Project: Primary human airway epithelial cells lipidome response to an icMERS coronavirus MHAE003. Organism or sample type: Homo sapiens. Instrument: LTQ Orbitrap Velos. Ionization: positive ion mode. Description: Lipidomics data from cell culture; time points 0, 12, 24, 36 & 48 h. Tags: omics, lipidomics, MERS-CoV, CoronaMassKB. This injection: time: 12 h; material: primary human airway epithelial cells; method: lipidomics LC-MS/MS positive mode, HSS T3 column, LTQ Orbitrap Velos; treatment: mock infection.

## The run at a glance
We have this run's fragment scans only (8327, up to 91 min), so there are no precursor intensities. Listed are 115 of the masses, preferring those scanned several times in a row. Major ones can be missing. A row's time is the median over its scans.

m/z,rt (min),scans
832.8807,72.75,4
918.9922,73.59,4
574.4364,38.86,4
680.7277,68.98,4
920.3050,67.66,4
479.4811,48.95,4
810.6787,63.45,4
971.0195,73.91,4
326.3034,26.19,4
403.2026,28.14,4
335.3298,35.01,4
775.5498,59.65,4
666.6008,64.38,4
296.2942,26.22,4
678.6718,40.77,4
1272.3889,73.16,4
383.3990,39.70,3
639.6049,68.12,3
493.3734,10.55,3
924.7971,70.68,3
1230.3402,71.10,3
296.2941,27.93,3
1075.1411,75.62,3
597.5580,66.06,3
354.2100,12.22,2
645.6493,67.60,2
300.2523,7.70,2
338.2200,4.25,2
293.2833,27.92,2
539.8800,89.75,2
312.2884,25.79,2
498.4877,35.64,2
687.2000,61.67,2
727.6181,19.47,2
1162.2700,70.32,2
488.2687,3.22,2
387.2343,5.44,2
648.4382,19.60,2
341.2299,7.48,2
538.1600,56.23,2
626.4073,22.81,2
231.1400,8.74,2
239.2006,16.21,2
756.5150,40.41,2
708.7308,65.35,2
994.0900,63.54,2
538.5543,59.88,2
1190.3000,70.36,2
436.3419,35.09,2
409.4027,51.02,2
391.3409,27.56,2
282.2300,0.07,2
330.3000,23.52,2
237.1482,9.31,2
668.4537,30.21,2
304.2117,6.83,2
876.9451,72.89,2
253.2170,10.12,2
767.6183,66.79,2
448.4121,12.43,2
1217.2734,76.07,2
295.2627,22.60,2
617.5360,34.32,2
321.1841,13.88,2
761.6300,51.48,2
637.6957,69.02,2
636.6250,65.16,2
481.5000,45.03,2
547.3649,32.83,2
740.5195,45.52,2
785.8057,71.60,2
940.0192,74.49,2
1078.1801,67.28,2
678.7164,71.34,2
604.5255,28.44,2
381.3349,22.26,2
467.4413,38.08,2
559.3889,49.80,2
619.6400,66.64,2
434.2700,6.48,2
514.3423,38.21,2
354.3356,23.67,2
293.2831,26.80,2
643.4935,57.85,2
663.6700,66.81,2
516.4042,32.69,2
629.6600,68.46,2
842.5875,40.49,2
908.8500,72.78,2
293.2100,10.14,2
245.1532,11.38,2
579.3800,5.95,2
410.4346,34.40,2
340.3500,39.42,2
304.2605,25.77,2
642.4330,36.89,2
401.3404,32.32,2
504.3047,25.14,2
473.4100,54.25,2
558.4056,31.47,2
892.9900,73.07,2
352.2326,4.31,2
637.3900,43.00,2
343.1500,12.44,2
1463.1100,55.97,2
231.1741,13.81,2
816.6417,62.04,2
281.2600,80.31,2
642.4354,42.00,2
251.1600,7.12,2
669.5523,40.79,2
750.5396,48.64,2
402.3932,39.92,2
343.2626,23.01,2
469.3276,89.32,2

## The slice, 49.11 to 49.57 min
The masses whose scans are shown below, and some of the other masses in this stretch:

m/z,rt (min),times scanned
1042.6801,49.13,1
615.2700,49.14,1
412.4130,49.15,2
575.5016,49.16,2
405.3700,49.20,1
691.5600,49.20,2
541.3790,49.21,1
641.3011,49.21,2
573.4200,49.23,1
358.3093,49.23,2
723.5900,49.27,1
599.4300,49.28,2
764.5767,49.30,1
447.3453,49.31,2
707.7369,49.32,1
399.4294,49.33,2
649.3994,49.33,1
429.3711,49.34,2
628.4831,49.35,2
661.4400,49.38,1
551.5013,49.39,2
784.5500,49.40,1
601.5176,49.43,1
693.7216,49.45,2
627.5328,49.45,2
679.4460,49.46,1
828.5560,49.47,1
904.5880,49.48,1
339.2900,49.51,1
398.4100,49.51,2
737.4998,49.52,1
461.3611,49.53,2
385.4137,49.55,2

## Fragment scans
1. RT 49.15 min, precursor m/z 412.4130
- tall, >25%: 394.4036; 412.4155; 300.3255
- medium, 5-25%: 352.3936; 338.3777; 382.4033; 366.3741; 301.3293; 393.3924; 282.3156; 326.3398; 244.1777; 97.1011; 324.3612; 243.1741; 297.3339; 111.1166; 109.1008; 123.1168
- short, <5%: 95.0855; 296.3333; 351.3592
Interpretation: Likely formula C26H53NO2 ([M+H]+, ion C26H54NO2+). (p = 0.93)

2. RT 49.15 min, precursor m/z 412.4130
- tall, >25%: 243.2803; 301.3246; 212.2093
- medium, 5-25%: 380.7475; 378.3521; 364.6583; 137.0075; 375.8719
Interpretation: The ion is C26H54NO2+. This scan alone may not settle the call. Some main peaks are unassigned, so the spectrum may be mixed.

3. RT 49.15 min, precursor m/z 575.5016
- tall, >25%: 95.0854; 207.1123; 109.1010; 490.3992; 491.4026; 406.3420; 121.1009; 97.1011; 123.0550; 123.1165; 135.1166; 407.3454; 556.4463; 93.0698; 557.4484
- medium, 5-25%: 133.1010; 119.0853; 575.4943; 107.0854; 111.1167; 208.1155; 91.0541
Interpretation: Likely formula C37H68O5 ([M+H-H2O]+, ion C37H67O4+). (p = 0.80)

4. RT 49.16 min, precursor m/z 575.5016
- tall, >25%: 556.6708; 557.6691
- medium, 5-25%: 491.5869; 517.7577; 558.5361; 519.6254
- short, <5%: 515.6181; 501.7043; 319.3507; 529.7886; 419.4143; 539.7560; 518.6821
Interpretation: Reads as inorganic or metal-containing ion. (p = 0.65)

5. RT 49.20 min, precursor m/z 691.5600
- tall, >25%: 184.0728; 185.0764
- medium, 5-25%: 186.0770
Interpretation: Best ion formula, uncertain: C38H78N2O6P+. What was isolated is the M+2 isotope of that ion. (p = 0.74)

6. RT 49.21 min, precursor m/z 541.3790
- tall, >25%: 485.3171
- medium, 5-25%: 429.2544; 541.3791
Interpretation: Precursor loses C4H8 to 485.3171. Best ion formula, uncertain: C34H54O3P+. (p = 0.52)

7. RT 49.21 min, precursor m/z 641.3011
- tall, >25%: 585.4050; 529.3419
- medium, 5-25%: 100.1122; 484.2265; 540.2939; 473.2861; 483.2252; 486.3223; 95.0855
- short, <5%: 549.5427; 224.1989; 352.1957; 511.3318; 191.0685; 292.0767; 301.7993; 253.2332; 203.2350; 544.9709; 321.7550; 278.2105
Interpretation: Fragments with one fitting formula: 100.1122 C6H14N+, 95.0855 C7H11+. Formula: undetermined. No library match.

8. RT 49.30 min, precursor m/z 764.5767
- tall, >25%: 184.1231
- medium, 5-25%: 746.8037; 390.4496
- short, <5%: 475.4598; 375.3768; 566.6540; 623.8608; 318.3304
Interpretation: Best ion formula, uncertain: C41H83NO9P+. This scan alone may not settle the call. (p = 0.80)

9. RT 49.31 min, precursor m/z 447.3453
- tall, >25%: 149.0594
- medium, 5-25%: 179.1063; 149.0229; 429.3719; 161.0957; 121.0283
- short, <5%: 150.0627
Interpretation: Best ion formula, uncertain: C28H47O4+. (p = 0.84)

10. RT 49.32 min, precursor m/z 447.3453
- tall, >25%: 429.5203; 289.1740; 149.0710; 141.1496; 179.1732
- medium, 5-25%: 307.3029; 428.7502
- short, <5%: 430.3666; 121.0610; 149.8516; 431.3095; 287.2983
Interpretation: Best ion formula, uncertain: C28H47O4+. This scan alone may not settle the call. Some main peaks are unassigned, so the spectrum may be mixed.

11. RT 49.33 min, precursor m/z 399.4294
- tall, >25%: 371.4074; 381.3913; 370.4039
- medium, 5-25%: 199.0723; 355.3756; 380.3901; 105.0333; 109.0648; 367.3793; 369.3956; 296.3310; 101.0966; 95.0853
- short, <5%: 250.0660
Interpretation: Fragments with one fitting formula: 109.0648 C7H9O+, 101.0966 C6H13O+, 95.0853 C7H11+. Formula: undetermined. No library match.

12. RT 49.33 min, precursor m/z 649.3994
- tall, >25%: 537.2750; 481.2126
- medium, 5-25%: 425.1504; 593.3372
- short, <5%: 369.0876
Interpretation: Precursor loses C4H8 to 593.3372. Ranked ion formulas (unconfirmed): C40H58O5P+ 0.19. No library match.

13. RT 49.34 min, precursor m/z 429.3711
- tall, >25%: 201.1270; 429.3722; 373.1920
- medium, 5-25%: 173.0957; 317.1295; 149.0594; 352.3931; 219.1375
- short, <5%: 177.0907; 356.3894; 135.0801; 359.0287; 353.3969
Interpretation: Best ion formula, uncertain: C29H49O2+. (p = 0.68)

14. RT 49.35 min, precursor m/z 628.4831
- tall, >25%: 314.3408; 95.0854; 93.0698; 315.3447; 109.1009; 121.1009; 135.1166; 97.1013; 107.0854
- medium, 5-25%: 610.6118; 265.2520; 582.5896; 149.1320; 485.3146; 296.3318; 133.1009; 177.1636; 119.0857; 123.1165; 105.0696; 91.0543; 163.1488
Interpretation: Fragments with one fitting formula: 135.1166 C10H15+, 121.1009 C9H13+, 109.1009 C8H13+, 95.0854 C7H11+, 93.0698 C7H9+. Formula: undetermined. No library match.

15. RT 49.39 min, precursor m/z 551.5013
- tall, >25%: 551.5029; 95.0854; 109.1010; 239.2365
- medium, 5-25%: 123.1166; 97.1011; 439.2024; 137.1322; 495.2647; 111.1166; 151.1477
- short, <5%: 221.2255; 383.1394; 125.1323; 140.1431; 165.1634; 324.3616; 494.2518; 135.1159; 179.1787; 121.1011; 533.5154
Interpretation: The ion is C35H67O4+. (p = 1.00) Class: Glycerolipids.

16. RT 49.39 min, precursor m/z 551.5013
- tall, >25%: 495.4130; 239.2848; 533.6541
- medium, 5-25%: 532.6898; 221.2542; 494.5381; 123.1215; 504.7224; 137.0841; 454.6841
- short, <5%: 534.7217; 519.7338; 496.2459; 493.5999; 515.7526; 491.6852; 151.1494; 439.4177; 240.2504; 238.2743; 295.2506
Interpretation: The ion is C35H67O4+. This scan alone may not settle the call.

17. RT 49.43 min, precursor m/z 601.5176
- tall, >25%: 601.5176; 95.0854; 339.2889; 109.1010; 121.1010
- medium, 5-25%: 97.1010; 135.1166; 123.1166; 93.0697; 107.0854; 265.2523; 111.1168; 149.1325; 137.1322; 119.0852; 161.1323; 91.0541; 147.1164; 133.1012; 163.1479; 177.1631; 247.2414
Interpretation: Likely formula C39H70O5 ([M+H-H2O]+, ion C39H69O4+). (p = 0.83)

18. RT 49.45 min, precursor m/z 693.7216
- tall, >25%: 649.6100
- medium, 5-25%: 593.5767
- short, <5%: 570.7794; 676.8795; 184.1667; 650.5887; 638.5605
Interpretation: Reads as inorganic or metal-containing ion. (p = 0.65)

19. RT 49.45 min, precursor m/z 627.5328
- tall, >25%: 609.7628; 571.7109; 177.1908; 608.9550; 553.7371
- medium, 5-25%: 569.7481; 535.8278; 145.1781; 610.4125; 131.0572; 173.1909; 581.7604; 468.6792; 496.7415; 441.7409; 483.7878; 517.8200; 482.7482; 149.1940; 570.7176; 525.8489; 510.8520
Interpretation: Reads as inorganic or metal-containing ion. (p = 0.65)

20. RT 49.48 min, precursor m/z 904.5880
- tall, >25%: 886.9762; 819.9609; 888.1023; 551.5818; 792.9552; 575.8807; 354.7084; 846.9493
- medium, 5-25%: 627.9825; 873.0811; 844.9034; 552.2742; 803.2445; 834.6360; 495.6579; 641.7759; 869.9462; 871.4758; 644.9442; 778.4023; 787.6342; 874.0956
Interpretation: Best ion formula, uncertain: C47H87NO13P+. Some main peaks are unassigned, so the spectrum may be mixed.

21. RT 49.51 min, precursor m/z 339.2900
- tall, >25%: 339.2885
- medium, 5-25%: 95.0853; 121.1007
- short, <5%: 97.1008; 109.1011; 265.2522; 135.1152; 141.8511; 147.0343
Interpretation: Tentatively the lipid MG 18:1 (C21H40O4, [M+H-H2O]+). (p = 0.64)

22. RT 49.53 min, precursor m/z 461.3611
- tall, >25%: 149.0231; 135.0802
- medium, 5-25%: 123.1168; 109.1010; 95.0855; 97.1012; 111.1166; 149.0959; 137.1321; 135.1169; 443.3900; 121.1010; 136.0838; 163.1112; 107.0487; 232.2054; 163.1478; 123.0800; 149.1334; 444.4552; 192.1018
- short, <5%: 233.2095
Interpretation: Best ion formula, uncertain: C29H49O4+. (p = 0.59)

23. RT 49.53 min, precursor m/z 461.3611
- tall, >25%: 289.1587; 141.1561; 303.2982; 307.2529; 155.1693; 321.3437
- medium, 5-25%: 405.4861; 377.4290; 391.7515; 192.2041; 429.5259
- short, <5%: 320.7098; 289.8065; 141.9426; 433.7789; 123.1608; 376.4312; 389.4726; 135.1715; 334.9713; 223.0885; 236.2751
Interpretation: The ion is C29H49O4+. This scan alone may not settle the call. Some main peaks are unassigned, so the spectrum may be mixed.

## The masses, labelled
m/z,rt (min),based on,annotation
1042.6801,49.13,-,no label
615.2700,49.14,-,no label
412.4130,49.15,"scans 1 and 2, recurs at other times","probably C26H53NO2 [M+H]+ (perhaps background, or a peak's tail)"
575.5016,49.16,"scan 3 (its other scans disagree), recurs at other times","probably C37H68O5 [M+H-H2O]+ (perhaps background, or a peak's tail)"
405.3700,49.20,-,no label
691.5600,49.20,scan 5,perhaps an isotope peak of C38H78N2O6P+
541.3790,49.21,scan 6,tentatively C34H54O3P+
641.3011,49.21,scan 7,no label
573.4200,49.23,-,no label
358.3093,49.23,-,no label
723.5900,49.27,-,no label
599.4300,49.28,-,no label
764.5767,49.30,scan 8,tentatively C41H83NO9P+
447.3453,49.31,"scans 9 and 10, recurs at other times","tentatively C28H47O4+ (perhaps background, or a peak's tail)"
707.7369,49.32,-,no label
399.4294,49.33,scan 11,no label
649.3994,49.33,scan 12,no label
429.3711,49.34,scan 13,tentatively C29H49O2+
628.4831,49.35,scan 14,no label
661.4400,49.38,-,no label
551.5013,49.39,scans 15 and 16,C35H67O4+
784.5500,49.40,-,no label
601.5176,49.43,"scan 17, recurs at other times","probably C39H70O5 [M+H-H2O]+ (perhaps background, or a peak's tail)"
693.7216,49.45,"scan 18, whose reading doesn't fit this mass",no label
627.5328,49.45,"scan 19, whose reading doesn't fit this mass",no label
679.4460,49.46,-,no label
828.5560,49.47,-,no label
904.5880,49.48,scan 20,tentatively C47H87NO13P+ (the spectrum may be mixed)
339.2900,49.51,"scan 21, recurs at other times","tentatively MG 18:1, C21H40O4 [M+H-H2O]+ (perhaps background, or a peak's tail)"
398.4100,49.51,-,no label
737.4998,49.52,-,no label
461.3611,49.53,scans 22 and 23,tentatively C29H49O4+
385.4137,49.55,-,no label